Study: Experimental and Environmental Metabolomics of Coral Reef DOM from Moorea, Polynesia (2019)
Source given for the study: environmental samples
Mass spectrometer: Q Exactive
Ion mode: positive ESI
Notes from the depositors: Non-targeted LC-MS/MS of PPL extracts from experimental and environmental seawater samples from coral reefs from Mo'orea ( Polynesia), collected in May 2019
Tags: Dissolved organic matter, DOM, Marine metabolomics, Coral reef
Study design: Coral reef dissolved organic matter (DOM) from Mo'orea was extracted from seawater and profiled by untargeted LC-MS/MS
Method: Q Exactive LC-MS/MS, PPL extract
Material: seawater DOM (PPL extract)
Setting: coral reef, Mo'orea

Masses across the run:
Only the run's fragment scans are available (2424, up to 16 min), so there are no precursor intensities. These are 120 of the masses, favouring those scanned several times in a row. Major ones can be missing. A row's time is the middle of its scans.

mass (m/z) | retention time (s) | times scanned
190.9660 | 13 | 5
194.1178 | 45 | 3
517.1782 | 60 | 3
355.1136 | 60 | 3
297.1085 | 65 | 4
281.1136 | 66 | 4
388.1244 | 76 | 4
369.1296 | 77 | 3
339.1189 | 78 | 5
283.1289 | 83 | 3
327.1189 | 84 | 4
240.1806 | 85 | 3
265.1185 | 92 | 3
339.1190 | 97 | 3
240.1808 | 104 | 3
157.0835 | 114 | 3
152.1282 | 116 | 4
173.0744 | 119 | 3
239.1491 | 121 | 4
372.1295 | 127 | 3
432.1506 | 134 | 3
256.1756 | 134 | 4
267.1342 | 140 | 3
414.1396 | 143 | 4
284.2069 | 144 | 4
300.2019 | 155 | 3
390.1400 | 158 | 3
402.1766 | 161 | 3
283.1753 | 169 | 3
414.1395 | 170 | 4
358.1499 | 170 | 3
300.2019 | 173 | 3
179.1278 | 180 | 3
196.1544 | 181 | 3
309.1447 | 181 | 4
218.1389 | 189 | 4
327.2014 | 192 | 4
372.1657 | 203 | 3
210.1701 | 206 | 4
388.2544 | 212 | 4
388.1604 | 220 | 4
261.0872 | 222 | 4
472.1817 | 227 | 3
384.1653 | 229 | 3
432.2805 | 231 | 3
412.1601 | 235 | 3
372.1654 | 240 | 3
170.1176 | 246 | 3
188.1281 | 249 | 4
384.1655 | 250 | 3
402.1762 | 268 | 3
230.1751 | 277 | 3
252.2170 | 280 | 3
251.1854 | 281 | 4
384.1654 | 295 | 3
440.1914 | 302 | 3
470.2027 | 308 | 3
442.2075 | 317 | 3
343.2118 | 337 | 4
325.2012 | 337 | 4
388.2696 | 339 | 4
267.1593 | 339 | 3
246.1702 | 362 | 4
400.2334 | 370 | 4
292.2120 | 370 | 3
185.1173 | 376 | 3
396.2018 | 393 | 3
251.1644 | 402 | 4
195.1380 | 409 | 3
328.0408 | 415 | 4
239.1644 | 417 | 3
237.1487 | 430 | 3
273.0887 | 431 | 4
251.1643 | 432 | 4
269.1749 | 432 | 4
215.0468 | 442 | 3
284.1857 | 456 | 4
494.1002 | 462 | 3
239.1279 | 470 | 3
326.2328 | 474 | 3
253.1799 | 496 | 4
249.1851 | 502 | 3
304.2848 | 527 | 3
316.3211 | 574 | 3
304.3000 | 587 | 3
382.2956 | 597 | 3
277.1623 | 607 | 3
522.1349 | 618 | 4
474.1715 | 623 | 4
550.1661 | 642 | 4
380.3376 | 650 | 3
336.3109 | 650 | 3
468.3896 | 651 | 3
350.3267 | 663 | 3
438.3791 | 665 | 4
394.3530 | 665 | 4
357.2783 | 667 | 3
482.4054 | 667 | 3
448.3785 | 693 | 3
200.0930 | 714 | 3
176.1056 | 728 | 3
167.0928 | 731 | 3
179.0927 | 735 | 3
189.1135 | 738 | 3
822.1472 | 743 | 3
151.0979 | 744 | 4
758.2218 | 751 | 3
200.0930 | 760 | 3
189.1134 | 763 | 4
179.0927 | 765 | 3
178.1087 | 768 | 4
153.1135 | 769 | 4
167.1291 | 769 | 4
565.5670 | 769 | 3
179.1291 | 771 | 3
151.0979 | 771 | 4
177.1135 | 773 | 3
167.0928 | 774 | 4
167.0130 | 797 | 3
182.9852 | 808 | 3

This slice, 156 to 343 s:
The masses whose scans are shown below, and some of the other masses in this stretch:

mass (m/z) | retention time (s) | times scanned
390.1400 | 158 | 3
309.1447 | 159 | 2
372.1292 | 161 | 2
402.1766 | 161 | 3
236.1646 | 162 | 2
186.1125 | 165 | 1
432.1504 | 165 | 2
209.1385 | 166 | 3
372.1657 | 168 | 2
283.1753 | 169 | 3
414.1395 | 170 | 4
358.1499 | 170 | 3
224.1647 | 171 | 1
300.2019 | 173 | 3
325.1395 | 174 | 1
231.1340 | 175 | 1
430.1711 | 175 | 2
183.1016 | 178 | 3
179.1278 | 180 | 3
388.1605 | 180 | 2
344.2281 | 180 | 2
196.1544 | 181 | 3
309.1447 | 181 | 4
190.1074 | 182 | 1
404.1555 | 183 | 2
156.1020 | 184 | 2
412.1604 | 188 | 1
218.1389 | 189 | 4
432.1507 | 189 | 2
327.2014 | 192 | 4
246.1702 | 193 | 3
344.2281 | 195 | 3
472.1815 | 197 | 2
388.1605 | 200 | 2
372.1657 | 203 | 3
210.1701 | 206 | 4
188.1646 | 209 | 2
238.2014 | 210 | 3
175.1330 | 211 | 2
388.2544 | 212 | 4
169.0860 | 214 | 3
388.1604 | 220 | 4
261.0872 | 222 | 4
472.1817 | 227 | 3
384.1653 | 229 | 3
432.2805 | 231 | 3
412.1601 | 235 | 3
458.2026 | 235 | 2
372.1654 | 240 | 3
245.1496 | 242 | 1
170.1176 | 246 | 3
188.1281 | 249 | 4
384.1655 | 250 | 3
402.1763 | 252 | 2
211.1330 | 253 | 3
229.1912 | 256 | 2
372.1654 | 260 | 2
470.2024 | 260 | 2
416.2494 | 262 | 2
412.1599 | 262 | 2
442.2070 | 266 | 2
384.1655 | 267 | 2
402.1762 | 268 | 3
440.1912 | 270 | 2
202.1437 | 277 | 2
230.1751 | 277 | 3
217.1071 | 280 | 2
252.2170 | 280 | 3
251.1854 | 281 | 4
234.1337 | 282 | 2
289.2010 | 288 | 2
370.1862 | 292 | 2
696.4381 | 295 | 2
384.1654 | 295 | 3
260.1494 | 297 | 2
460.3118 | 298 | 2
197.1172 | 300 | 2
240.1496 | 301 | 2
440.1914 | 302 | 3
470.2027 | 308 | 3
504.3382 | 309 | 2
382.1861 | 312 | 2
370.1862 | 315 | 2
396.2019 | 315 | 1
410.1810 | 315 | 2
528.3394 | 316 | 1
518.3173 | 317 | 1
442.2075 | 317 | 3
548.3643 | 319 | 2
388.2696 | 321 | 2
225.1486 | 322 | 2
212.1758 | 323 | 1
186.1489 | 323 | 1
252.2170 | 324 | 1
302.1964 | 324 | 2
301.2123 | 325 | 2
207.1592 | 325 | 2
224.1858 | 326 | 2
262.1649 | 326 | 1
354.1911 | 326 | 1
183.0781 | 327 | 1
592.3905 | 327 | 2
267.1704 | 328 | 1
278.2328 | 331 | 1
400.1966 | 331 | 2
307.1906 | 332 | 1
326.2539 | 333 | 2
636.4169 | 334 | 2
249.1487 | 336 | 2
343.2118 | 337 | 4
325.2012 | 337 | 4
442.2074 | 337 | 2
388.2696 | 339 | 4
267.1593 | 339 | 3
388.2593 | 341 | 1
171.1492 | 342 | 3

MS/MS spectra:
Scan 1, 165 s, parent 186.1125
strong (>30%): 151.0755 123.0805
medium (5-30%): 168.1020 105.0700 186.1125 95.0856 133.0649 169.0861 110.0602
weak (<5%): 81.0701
Composition C9H16NO3+; not identified further.
Annotated peaks:
  81.0701 C6H9+ loss of C3H7NO3
  95.0856 C7H11+ loss of C2H5NO3
  105.0700 C8H9+
  110.0602 C6H8NO+ loss of C3H8O2
  123.0805 C8H11O+ loss of CH5NO2
  133.0649 C9H9O+ loss of 2 H2O + NH3
  151.0755 C9H11O2+ loss of H2O + NH3
  168.1020 C9H14NO2+ loss of H2O
  169.0861 C9H13O3+ loss of NH3
  186.1125 C9H16NO3+ precursor

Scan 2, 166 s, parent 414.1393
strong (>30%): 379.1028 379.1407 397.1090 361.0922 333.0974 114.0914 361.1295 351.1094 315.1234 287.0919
Composition C18H24NO10+; not identified further.
Annotated peaks:
  287.0919 C16H15O5+
  333.0974 C17H17O7+
  361.0922 C18H17O8+ loss of 2 H2O + NH3
  379.1028 C18H19O9+ loss of H2O + NH3

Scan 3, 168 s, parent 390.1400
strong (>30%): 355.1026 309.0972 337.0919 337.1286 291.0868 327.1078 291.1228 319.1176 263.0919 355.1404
Likely formula C16H20O10 ([M+NH4]+, ion C16H24NO10+).
Annotated peaks:
  263.0919 C14H15O5+
  291.0868 C15H15O6+
  309.0972 C15H17O7+
  327.1078 C15H19O8+ loss of CH5NO2
  337.0919 C16H17O8+ loss of 2 H2O + NH3
  355.1026 C16H19O9+ loss of H2O + NH3

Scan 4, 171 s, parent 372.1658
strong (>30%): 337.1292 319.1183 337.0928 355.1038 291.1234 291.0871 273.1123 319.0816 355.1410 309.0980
Likely formula C17H22O8 ([M+NH4]+, ion C17H26NO8+).
Annotated peaks:
  273.1123 C16H17O4+
  291.0871 C15H15O6+
  291.1234 C16H19O5+
  309.0980 C15H17O7+
  319.1183 C17H19O6+ loss of 2 H2O + NH3
  337.1292 C17H21O7+ loss of H2O + NH3

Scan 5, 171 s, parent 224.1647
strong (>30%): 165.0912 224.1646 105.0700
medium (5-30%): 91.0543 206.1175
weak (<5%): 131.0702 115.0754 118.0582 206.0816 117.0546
Composition C13H22NO2+; not identified further.
Annotated peaks:
  91.0543 C7H7+ loss of C6H15NO2
  105.0700 C8H9+ loss of C5H13NO2
  165.0912 C10H13O2+ loss of C3H9N
  224.1646 C13H22NO2+ precursor

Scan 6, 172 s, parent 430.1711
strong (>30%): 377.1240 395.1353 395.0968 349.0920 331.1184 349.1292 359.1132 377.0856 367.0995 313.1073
Likely formula C19H24O10 ([M+NH4]+, ion C19H28NO10+).
Annotated peaks:
  313.1073 C18H17O5+
  331.1184 C18H19O6+
  349.0920 C17H17O8+
  349.1292 C18H21O7+
  359.1132 C19H19O7+
  377.1240 C19H21O8+ loss of 2 H2O + NH3

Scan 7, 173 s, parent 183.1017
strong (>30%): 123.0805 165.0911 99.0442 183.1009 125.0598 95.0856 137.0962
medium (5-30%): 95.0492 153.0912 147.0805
Composition C10H15O3+; not identified further.
Annotated peaks:
  95.0492 C6H7O+ loss of C4H8O2
  95.0856 C7H11+ loss of C3H4O3
  99.0442 C5H7O2+ loss of C5H8O
  123.0805 C8H11O+ loss of C2H4O2
  125.0598 C7H9O2+ loss of C3H6O
  137.0962 C9H13O+ loss of CH2O2
  147.0805 C10H11O+ loss of 2 H2O
  153.0912 C9H13O2+ loss of CH2O
  165.0911 C10H13O2+ loss of H2O
  183.1009 C10H15O3+ precursor

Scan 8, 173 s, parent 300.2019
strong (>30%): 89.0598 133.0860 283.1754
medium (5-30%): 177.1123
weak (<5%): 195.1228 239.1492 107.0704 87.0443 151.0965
C12H26O7, seen as [M+NH4]+; assigned to Hexaethylene glycol, OCCOCCOCCOCCOCCOCCO.
Annotated peaks:
  89.0598 C4H9O2+
  133.0860 C6H13O3+
  283.1754 C12H27O7+ loss of NH3
Structure candidates for C12H26O7 [M+NH4]+, most likely first:
  95% Hexaethylene glycol, OCCOCCOCCOCCOCCOCCO
  5% none of these

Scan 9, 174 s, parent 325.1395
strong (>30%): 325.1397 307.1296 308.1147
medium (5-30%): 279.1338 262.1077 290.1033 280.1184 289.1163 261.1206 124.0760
Composition C15H21N2O6+; not identified further.
Annotated peaks:
  124.0760 C7H10NO+
  262.1077 C14H16NO4+ loss of CH5NO2
  279.1338 C14H19N2O4+ loss of CH2O2
  280.1184 C14H18NO5+ loss of CH3NO
  290.1033 C15H16NO5+ loss of H2O + NH3
  307.1296 C15H19N2O5+ loss of H2O
  325.1397 C15H21N2O6+ precursor

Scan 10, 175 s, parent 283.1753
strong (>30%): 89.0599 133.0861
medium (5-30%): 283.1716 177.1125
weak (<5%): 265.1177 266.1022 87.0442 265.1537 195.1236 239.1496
Comes out with scan 8, and together they fit one molecule, C12H26O7, as [M+NH4]+ there and [M+H]+ here. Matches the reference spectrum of Hexaethylene glycol. Formula C12H26O7, ion [M+H]+, structure OCCOCCOCCOCCOCCOCCO.
Annotated peaks:
  87.0442 C4H7O2+
  89.0599 C4H9O2+ loss of C8H18O5
  133.0861 C6H13O3+ loss of C6H14O4
  177.1125 C8H17O4+ loss of C4H10O3
  195.1236 C8H19O5+ loss of C4H8O2
  239.1496 C10H23O6+ loss of C2H4O

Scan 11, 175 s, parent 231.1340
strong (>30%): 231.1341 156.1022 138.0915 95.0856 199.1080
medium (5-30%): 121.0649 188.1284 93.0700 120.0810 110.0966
Likely formula C10H18N2O4 ([M+H]+, ion C10H19N2O4+).
Annotated peaks:
  93.0700 C7H9+ loss of C3H10N2O4
  95.0856 C7H11+ loss of C3H8N2O4
  110.0966 C7H12N+ loss of C3H7NO4
  120.0810 C8H10N+
  121.0649 C8H9O+
  138.0915 C8H12NO+ loss of C2H7NO3
  156.1022 C8H14NO2+ loss of C2H5NO2
  188.1284 C9H18NO3+ loss of HNCO
  199.1080 C9H15N2O3+ loss of CH4O
  231.1341 C10H19N2O4+ precursor

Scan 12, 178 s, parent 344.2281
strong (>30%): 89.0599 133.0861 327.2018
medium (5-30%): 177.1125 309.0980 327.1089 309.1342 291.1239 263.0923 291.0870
heptaethylene glycol, OCCOCCOCCOCCOCCOCCOCCO or a close isomer (C14H30O8, [M+NH4]+).
Annotated peaks:
  89.0599 C4H9O2+
  133.0861 C6H13O3+
  177.1125 C8H17O4+
  327.2018 C14H31O8+ loss of NH3
Structure candidates for C14H30O8 [M+NH4]+, most likely first:
  15% heptaethylene glycol, OCCOCCOCCOCCOCCOCCOCCO
  85% none of these

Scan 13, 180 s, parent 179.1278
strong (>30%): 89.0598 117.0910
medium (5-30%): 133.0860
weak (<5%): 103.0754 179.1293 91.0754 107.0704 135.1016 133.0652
Composition C8H19O4+; not identified further. Likely class: Organooxygen compounds.
Annotated peaks:
  89.0598 C4H9O2+ loss of C4H10O2
  117.0910 C6H13O2+ loss of C2H6O2
  133.0860 C6H13O3+ loss of C2H6O
  179.1293 C8H19O4+ precursor

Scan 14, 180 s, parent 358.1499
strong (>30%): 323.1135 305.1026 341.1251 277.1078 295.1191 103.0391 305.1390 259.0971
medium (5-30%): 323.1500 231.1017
Likely formula C16H20O8 ([M+NH4]+, ion C16H24NO8+).
Annotated peaks:
  103.0391 C4H7O3+
  231.1017 C14H15O3+
  259.0971 C15H15O4+
  277.1078 C15H17O5+
  305.1026 C16H17O6+ loss of 2 H2O + NH3
  323.1135 C16H19O7+ loss of H2O + NH3

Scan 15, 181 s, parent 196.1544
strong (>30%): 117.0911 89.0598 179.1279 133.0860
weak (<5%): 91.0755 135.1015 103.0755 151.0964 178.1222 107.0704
Likely 2-[2-(2-Ethoxyethoxy)ethoxy]ethanol, CCOCCOCCOCCO (C8H18O4, [M+NH4]+).
Annotated peaks:
  89.0598 C4H9O2+
  91.0755 C4H11O2+ loss of C4H11NO2
  117.0911 C6H13O2+
  133.0860 C6H13O3+
  179.1279 C8H19O4+ loss of NH3
Structure candidates for C8H18O4 [M+NH4]+, most likely first:
  74% 2-[2-(2-Ethoxyethoxy)ethoxy]ethanol, CCOCCOCCOCCO
  26% none of these

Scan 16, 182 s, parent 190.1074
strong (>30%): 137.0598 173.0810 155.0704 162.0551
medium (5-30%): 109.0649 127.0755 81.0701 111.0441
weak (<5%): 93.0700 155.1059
Composition C8H16NO4+; not identified further.
Annotated peaks:
  81.0701 C6H9+ loss of C2H7NO4
  109.0649 C7H9O+
  111.0441 C6H7O2+
  127.0755 C7H11O2+ loss of CH5NO2
  137.0598 C8H9O2+ loss of 2 H2O + NH3
  155.0704 C8H11O3+ loss of H2O + NH3
  173.0810 C8H13O4+ loss of NH3

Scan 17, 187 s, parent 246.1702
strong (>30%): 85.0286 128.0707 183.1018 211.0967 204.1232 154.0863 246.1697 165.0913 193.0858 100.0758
Composition C12H24NO4+; not identified further.
Annotated peaks:
  85.0286 C4H5O2+ loss of C8H19NO2
  165.0913 C10H13O2+
  183.1018 C10H15O3+
  204.1232 C9H18NO4+ loss of C3H6
  246.1697 C12H24NO4+ precursor

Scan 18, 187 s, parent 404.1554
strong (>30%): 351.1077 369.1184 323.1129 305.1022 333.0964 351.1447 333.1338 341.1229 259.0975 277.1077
Likely formula C17H22O10 ([M+NH4]+, ion C17H26NO10+).
Annotated peaks:
  259.0975 C15H15O4+
  277.1077 C15H17O5+
  305.1022 C16H17O6+
  323.1129 C16H19O7+
  333.0964 C17H17O7+
  341.1229 C16H21O8+ loss of CH5NO2
  351.1077 C17H19O8+ loss of 2 H2O + NH3
  369.1184 C17H21O9+ loss of H2O + NH3

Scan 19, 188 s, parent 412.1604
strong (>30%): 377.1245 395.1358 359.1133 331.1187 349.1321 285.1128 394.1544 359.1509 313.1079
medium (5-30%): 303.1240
Likely formula C19H22O9 ([M+NH4]+, ion C19H26NO9+).
Annotated peaks:
  285.1128 C17H17O4+
  303.1240 C17H19O5+ loss of C2H7NO4
  313.1079 C18H17O5+
  331.1187 C18H19O6+
  359.1133 C19H19O7+ loss of 2 H2O + NH3
  377.1245 C19H21O8+ loss of H2O + NH3

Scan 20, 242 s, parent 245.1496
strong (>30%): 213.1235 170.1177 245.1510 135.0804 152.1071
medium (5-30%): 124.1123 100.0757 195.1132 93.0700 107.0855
Likely formula C11H20N2O4 ([M+H]+, ion C11H21N2O4+).
Annotated peaks:
  93.0700 C7H9+ loss of C4H12N2O4
  100.0757 C5H10NO+ loss of C6H11NO3
  107.0855 C8H11+ loss of C3H10N2O4
  124.1123 C8H14N+ loss of C3H7NO4
  135.0804 C9H11O+
  152.1071 C9H14NO+ loss of C2H7NO3
  170.1177 C9H16NO2+ loss of C2H5NO2
  195.1132 C10H15N2O2+
  213.1235 C10H17N2O3+ loss of CH4O
  245.1510 C11H21N2O4+ precursor

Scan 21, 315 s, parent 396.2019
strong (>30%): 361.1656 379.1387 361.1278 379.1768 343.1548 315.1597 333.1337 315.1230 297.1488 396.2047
Likely formula C20H26O7 ([M+NH4]+, ion C20H30NO7+).
Annotated peaks:
  297.1488 C19H21O3+
  315.1230 C18H19O5+
  315.1597 C19H23O4+
  333.1337 C18H21O6+
  343.1548 C20H23O5+ loss of 2 H2O + NH3
  361.1656 C20H25O6+ loss of H2O + NH3
  396.2047 C20H30NO7+ precursor

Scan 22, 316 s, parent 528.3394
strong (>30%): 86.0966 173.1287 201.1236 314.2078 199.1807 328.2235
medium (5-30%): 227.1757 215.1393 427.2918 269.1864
Likely formula C25H45N5O7 ([M+H]+, ion C25H46N5O7+).
Annotated peaks:
  86.0966 C5H12N+
  173.1287 C8H17N2O2+
  199.1807 C11H23N2O+
  201.1236 C9H17N2O3+
  215.1393 C10H19N2O3+
  227.1757 C12H23N2O2+
  269.1864 C14H25N2O3+
  314.2078 C15H28N3O4+
  328.2235 C16H30N3O4+
  427.2918 C21H39N4O5+ loss of C4H7NO2

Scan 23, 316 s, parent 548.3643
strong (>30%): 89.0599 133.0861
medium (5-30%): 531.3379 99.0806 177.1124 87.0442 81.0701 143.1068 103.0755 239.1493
Likely formula C24H50O12 ([M+NH4]+, ion C24H54NO12+).
Annotated peaks:
  81.0701 C6H9+
  87.0442 C4H7O2+
  89.0599 C4H9O2+
  99.0806 C6H11O+
  103.0755 C5H11O2+
  133.0861 C6H13O3+
  143.1068 C8H15O2+
  177.1124 C8H17O4+
  239.1493 C10H23O6+
  531.3379 C24H51O12+ loss of NH3

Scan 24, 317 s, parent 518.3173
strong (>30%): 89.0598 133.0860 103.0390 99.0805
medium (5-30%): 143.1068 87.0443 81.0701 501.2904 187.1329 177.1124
Likely formula C22H44O12 ([M+NH4]+, ion C22H48NO12+).
Annotated peaks:
  81.0701 C6H9+
  87.0443 C4H7O2+
  89.0598 C4H9O2+
  99.0805 C6H11O+
  103.0390 C4H7O3+
  133.0860 C6H13O3+
  143.1068 C8H15O2+
  177.1124 C8H17O4+
  187.1329 C10H19O3+
  501.2904 C22H45O12+ loss of NH3

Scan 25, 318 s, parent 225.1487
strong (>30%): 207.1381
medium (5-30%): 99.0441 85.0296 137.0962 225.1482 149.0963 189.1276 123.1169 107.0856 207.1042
Likely formula C13H20O3 ([M+H]+, ion C13H21O3+).
Annotated peaks:
  99.0441 C5H7O2+ loss of C8H14O
  107.0856 C8H11+ loss of C5H10O3
  123.1169 C9H15+ loss of C4H6O3
  137.0962 C9H13O+ loss of C4H8O2
  149.0963 C10H13O+ loss of C3H8O2
  189.1276 C13H17O+ loss of 2 H2O
  207.1381 C13H19O2+ loss of H2O
  225.1482 C13H21O3+ precursor

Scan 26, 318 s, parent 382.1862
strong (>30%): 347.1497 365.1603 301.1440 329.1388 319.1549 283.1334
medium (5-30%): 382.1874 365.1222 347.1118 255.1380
Likely formula C19H24O7 ([M+NH4]+, ion C19H28NO7+).
Annotated peaks:
  255.1380 C17H19O2+
  283.1334 C18H19O3+
  301.1440 C18H21O4+
  319.1549 C18H23O5+ loss of CH5NO2
  329.1388 C19H21O5+ loss of 2 H2O + NH3
  347.1497 C19H23O6+ loss of H2O + NH3
  365.1603 C19H25O7+ loss of NH3
  382.1874 C19H28NO7+ precursor

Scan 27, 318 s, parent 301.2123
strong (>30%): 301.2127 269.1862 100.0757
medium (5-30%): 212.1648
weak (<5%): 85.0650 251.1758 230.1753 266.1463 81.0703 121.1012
Likely formula C15H28N2O4 ([M+H]+, ion C15H29N2O4+).
Annotated peaks:
  85.0650 C5H9O+
  100.0757 C5H10NO+
  212.1648 C12H22NO2+ loss of C3H7NO2
  230.1753 C12H24NO3+ loss of C3H5NO
  251.1758 C14H23N2O2+
  269.1862 C14H25N2O3+ loss of CH4O
  301.2127 C15H29N2O4+ precursor

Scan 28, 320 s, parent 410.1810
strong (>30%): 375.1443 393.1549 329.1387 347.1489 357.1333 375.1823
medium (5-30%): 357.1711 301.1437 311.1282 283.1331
Composition C20H28NO8+; not identified further.
Annotated peaks:
  283.1331 C18H19O3+
  301.1437 C18H21O4+ loss of C2H7NO4
  311.1282 C19H19O4+
  329.1387 C19H21O5+
  347.1489 C19H23O6+ loss of CH5NO2
  357.1333 C20H21O6+ loss of 2 H2O + NH3
  375.1443 C20H23O7+ loss of H2O + NH3
  393.1549 C20H25O8+ loss of NH3

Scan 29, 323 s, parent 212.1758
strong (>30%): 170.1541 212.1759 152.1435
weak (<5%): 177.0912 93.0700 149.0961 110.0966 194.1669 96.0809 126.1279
Likely formula C11H21N3O ([M+H]+, ion C11H22N3O+).
Annotated peaks:
  152.1435 C10H18N+ loss of CH4N2O
  170.1541 C10H20NO+ loss of CH2N2
  212.1759 C11H22N3O+ precursor

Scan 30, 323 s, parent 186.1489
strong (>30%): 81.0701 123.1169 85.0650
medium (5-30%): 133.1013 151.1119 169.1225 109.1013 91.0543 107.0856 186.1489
Composition C10H20NO2+; not identified further.
Annotated peaks:
  81.0701 C6H9+ loss of C4H11NO2
  85.0650 C5H9O+ loss of C5H11NO
  91.0543 C7H7+
  107.0856 C8H11+
  109.1013 C8H13+ loss of C2H7NO2
  123.1169 C9H15+ loss of CH5NO2
  133.1013 C10H13+ loss of 2 H2O + NH3
  151.1119 C10H15O+ loss of H2O + NH3
  169.1225 C10H17O2+ loss of NH3
  186.1489 C10H20NO2+ precursor

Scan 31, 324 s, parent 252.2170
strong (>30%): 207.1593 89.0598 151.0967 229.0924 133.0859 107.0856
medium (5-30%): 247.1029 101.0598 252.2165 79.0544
Likely formula C12H26O4 ([M+NH4]+, ion C12H30NO4+).
Annotated peaks:
  79.0544 C6H7+
  89.0598 C4H9O2+
  101.0598 C5H9O2+
  107.0856 C8H11+
  133.0859 C6H13O3+
  151.0967 C6H15O4+ loss of C6H15N
  207.1593 C10H23O4+ loss of C2H7N
  252.2165 C12H30NO4+ precursor

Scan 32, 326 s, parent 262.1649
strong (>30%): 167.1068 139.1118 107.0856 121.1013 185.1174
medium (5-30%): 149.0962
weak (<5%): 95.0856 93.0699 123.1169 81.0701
Composition C12H24NO5+; not identified further.
Annotated peaks:
  95.0856 C7H11+ loss of C5H13NO5
  107.0856 C8H11+
  121.1013 C9H13+
  139.1118 C9H15O+ loss of C3H9NO4
  149.0962 C10H13O+
  167.1068 C10H15O2+
  185.1174 C10H17O3+ loss of C2H7NO2

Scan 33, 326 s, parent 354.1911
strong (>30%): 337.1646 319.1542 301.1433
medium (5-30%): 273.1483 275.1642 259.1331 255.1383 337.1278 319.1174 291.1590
Likely formula C18H24O6 ([M+NH4]+, ion C18H28NO6+).
Annotated peaks:
  255.1383 C17H19O2+
  259.1331 C16H19O3+
  273.1483 C17H21O3+
  275.1642 C17H23O3+ loss of CH5NO3
  291.1590 C17H23O4+ loss of CH5NO2
  301.1433 C18H21O4+ loss of 2 H2O + NH3
  319.1542 C18H23O5+ loss of H2O + NH3
  337.1646 C18H25O6+ loss of NH3

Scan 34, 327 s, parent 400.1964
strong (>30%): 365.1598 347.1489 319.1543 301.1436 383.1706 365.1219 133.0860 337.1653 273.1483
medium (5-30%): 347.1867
Likely formula C19H26O8 ([M+NH4]+, ion C19H30NO8+).
Annotated peaks:
  133.0860 C6H13O3+
  273.1483 C17H21O3+
  301.1436 C18H21O4+
  319.1543 C18H23O5+
  337.1653 C18H25O6+ loss of CH5NO2
  347.1489 C19H23O6+ loss of 2 H2O + NH3
  365.1598 C19H25O7+ loss of H2O + NH3
  383.1706 C19H27O8+ loss of NH3

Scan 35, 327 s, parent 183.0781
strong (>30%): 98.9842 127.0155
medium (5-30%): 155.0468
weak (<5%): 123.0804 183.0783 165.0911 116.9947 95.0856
C6H15O4P, seen as [M+H]+; assigned to Triethyl phosphate, CCOP(=O)(OCC)OCC.
Annotated peaks:
  98.9842 H4O4P+ loss of C6H12
  127.0155 C2H8O4P+ loss of C4H8
  155.0468 C4H12O4P+ loss of C2H4
  183.0783 C6H16O4P+ precursor
Structure candidates for C6H15O4P [M+H]+, most likely first:
  98% Triethyl phosphate, CCOP(=O)(OCC)OCC
  2% none of these

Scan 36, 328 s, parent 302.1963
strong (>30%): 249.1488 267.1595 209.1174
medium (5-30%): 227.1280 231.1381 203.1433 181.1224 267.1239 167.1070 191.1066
Composition C15H28NO5+; not identified further.
Annotated peaks:
  167.1070 C10H15O2+ loss of C5H13NO3
  181.1224 C11H17O2+ loss of C4H11NO3
  191.1066 C12H15O2+
  203.1433 C14H19O+
  209.1174 C12H17O3+
  227.1280 C12H19O4+ loss of C3H9NO
  231.1381 C15H19O2+
  249.1488 C15H21O3+ loss of 2 H2O + NH3
  267.1595 C15H23O4+ loss of H2O + NH3

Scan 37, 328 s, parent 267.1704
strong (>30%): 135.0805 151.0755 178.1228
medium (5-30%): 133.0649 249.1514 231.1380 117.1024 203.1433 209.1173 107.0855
Tentative composition C14H23N2O3+.
Annotated peaks:
  107.0855 C8H11+ loss of C6H12N2O3
  117.1024 C5H13N2O+ loss of C9H10O2
  133.0649 C9H9O+ loss of C5H14N2O2
  135.0805 C9H11O+ loss of C5H12N2O2
  151.0755 C9H11O2+ loss of C5H12N2O
  178.1228 C11H16NO+ loss of C3H7NO2
  209.1173 C12H17O3+ loss of C2H6N2

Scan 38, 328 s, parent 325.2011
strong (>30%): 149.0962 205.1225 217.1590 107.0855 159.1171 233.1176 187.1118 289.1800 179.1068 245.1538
Composition C18H29O5+; not identified further.
Annotated peaks:
  107.0855 C8H11+
  149.0962 C10H13O+ loss of C8H16O4
  159.1171 C12H15+ loss of C6H14O5
  179.1068 C11H15O2+ loss of C7H14O3
  205.1225 C13H17O2+ loss of C5H12O3
  217.1590 C15H21O+ loss of C3H8O4
  245.1538 C16H21O2+
  289.1800 C18H25O3+ loss of 2 H2O

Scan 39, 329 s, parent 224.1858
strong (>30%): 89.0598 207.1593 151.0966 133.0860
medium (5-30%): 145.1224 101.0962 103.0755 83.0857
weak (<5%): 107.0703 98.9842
C10H22O4, seen as [M+NH4]+; assigned to Triethylene glycol monobutyl ether, CCCCOCCOCCOCCO.
Annotated peaks:
  83.0857 C6H11+
  89.0598 C4H9O2+
  101.0962 C6H13O+
  103.0755 C5H11O2+
  145.1224 C8H17O2+
  151.0966 C6H15O4+ loss of C4H11N
  207.1593 C10H23O4+ loss of NH3
Structure candidates for C10H22O4 [M+NH4]+, most likely first:
  96% Triethylene glycol monobutyl ether, CCCCOCCOCCOCCO
  4% none of these

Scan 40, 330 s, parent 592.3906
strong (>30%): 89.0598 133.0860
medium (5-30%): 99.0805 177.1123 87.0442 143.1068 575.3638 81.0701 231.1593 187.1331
Likely formula C26H54O13 ([M+NH4]+, ion C26H58NO13+).
Annotated peaks:
  81.0701 C6H9+
  87.0442 C4H7O2+
  89.0598 C4H9O2+
  99.0805 C6H11O+
  133.0860 C6H13O3+
  143.1068 C8H15O2+
  177.1123 C8H17O4+
  187.1331 C10H19O3+
  231.1593 C12H23O4+
  575.3638 C26H55O13+ loss of NH3

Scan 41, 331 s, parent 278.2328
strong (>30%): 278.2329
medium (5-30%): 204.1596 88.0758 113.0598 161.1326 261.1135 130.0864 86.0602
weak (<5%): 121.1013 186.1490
Composition C14H32NO4+; not identified further.
Annotated peaks:
  86.0602 C4H8NO+
  88.0758 C4H10NO+ loss of C10H22O3
  113.0598 C6H9O2+
  121.1013 C9H13+
  130.0864 C6H12NO2+
  161.1326 C12H17+
  204.1596 C10H22NO3+ loss of C4H10O
  278.2329 C14H32NO4+ precursor

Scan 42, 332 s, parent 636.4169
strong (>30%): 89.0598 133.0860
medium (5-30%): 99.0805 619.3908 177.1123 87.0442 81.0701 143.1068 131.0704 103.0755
Likely formula C28H58O14 ([M+NH4]+, ion C28H62NO14+).
Annotated peaks:
  81.0701 C6H9+
  87.0442 C4H7O2+
  89.0598 C4H9O2+
  99.0805 C6H11O+
  103.0755 C5H11O2+
  131.0704 C6H11O3+
  133.0860 C6H13O3+
  143.1068 C8H15O2+
  177.1123 C8H17O4+
  619.3908 C28H59O14+ loss of NH3

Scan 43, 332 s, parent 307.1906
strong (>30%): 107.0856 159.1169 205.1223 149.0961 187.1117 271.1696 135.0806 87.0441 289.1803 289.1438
Composition C18H27O4+; not identified further.
Annotated peaks:
  87.0441 C4H7O2+
  107.0856 C8H11+
  135.0806 C9H11O+ loss of C9H16O3
  149.0961 C10H13O+ loss of C8H14O3
  159.1169 C12H15+ loss of C6H12O4
  187.1117 C13H15O+ loss of C5H12O3
  205.1223 C13H17O2+ loss of C5H10O2
  271.1696 C18H23O2+ loss of 2 H2O
  289.1803 C18H25O3+ loss of H2O

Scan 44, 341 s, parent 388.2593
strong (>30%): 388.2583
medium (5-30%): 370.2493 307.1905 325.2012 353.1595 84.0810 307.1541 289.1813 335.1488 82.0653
Composition C22H34N3O3+; not identified further. A better scan would help confirm this.
Annotated peaks:
  82.0653 C5H8N+
  84.0810 C5H10N+
  370.2493 C22H32N3O2+ loss of H2O
  388.2583 C22H34N3O3+ precursor

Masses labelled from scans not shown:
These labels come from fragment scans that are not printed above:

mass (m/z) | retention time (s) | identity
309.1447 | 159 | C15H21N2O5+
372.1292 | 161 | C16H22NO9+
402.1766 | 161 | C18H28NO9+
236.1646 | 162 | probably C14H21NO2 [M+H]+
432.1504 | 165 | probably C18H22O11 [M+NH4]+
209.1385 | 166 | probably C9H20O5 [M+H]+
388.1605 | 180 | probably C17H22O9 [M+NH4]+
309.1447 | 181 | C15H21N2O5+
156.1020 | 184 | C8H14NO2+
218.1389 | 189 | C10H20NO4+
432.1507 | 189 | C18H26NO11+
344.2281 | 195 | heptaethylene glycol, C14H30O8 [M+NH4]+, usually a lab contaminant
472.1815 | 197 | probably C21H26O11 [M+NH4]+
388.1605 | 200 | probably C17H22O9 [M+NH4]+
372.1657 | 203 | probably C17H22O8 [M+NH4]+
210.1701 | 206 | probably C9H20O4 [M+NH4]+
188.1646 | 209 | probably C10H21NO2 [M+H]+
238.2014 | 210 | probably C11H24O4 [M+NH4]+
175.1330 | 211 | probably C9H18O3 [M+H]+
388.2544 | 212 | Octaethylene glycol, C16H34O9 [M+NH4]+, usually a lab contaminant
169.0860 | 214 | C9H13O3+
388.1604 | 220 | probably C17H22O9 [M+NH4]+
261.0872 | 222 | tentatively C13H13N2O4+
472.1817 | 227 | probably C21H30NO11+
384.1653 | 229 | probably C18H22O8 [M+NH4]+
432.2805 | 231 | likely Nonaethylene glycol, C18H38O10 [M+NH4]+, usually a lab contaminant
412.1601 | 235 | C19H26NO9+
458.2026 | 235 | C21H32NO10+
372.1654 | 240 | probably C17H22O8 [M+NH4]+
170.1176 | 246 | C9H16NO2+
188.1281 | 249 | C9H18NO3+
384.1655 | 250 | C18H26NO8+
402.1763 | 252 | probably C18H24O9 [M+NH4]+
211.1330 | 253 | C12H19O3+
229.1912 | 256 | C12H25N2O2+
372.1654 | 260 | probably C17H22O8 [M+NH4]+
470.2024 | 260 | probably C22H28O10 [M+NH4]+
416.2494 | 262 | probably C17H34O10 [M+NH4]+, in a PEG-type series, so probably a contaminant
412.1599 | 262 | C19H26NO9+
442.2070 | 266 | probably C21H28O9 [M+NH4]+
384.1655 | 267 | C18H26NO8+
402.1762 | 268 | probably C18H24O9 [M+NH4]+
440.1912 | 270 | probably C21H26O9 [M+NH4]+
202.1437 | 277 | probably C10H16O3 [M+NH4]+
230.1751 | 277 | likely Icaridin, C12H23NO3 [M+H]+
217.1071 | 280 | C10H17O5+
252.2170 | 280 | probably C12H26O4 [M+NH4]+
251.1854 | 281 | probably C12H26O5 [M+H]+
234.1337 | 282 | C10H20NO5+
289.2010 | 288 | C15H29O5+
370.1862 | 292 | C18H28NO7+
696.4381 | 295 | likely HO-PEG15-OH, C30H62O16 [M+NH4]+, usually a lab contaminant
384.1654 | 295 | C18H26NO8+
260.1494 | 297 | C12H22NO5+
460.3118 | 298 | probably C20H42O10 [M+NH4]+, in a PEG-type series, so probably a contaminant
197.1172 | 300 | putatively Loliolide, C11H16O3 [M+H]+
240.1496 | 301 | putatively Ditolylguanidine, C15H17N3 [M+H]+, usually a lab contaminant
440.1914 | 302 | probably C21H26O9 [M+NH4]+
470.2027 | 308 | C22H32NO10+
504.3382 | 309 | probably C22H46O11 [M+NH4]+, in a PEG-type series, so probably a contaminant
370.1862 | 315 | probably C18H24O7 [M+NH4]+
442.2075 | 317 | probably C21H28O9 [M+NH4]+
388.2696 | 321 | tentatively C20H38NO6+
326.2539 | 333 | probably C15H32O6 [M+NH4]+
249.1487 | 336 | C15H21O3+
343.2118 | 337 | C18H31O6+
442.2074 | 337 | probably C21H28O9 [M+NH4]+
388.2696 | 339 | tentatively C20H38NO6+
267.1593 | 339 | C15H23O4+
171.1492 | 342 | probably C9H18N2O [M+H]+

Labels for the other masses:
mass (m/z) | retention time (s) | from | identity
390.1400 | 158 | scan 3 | probably C16H20O10 [M+NH4]+
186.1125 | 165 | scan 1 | C9H16NO3+
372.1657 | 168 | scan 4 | probably C17H22O8 [M+NH4]+
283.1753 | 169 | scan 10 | putatively Hexaethylene glycol, C12H26O7 [M+H]+, usually a lab contaminant
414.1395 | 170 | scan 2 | C18H24NO10+
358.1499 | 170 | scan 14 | probably C16H20O8 [M+NH4]+
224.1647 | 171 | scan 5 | C13H22NO2+
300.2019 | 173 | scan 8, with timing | probably [M+NH4]+ of the molecule that gives 283.1753 (putatively Hexaethylene glycol), usually a lab contaminant
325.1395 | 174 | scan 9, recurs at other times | C15H21N2O6+ (perhaps background, or a peak's tail)
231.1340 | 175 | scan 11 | probably C10H18N2O4 [M+H]+
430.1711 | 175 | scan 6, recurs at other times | probably C19H24O10 [M+NH4]+ (perhaps background, or a peak's tail)
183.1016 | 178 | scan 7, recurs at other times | C10H15O3+ (perhaps background, or a peak's tail)
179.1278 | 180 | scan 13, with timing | probably [M+H]+ of the molecule that gives 196.1544 (likely 2-[2-(2-Ethoxyethoxy)ethoxy]ethanol), usually a lab contaminant
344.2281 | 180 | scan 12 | heptaethylene glycol or an isomer, C14H30O8 [M+NH4]+, usually a lab contaminant
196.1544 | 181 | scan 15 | likely 2-[2-(2-Ethoxyethoxy)ethoxy]ethanol, C8H18O4 [M+NH4]+, usually a lab contaminant
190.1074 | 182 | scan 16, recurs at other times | C8H16NO4+ (perhaps background, or a peak's tail)
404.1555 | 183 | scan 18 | probably C17H22O10 [M+NH4]+
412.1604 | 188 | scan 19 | probably C19H22O9 [M+NH4]+
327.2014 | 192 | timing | probably [M+H]+ of the molecule that gives 344.2281 (heptaethylene glycol), usually a lab contaminant
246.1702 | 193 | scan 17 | C12H24NO4+
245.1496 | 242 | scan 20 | probably C11H20N2O4 [M+H]+
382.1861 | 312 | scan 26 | probably C19H24O7 [M+NH4]+
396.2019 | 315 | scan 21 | probably C20H26O7 [M+NH4]+
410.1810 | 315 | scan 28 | C20H28NO8+
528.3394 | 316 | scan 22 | probably C25H45N5O7 [M+H]+
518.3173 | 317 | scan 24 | probably C22H44O12 [M+NH4]+
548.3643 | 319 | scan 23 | probably C24H50O12 [M+NH4]+, in a PEG-type series, so probably a contaminant
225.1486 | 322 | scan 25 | probably C13H20O3 [M+H]+
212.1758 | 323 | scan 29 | probably C11H21N3O [M+H]+
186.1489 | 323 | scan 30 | C10H20NO2+
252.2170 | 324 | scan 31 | probably C12H26O4 [M+NH4]+
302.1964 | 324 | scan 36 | C15H28NO5+
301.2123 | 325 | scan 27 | probably C15H28N2O4 [M+H]+
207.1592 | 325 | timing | probably [M+H]+ of the molecule that gives 224.1858 (Triethylene glycol monobutyl ether), usually a lab contaminant
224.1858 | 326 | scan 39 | Triethylene glycol monobutyl ether, C10H22O4 [M+NH4]+, usually a lab contaminant
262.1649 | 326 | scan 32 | C12H24NO5+
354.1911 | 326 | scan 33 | probably C18H24O6 [M+NH4]+
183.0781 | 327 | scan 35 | Triethyl phosphate, C6H15O4P [M+H]+, usually a lab contaminant
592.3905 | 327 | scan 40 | probably C26H54O13 [M+NH4]+, in a PEG-type series, so probably a contaminant
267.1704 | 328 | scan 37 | tentatively C14H23N2O3+
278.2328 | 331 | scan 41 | C14H32NO4+
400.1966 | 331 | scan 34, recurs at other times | probably C19H26O8 [M+NH4]+ (perhaps background, or a peak's tail)
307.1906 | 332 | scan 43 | C18H27O4+
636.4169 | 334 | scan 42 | probably C28H58O14 [M+NH4]+, in a PEG-type series, so probably a contaminant
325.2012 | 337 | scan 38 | C18H29O5+
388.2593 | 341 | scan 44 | probably C22H34N3O3+

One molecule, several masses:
- At 169 s, 2 masses probably come from one molecule, putatively Hexaethylene glycol (C12H26O7), usually a lab contaminant: 283.1753 [M+H]+ and 300.2019 [M+NH4]+.
- At 181 s, 2 masses probably come from one molecule, likely 2-[2-(2-Ethoxyethoxy)ethoxy]ethanol (C8H18O4), usually a lab contaminant: 196.1544 [M+NH4]+ and 179.1278 [M+H]+.
- At 195 s, 2 masses probably come from one molecule, heptaethylene glycol (C14H30O8), usually a lab contaminant: 344.2281 [M+NH4]+ and 327.2014 [M+H]+.
- At 326 s, 2 masses probably come from one molecule, Triethylene glycol monobutyl ether (C10H22O4), usually a lab contaminant: 224.1858 [M+NH4]+ and 207.1592 [M+H]+.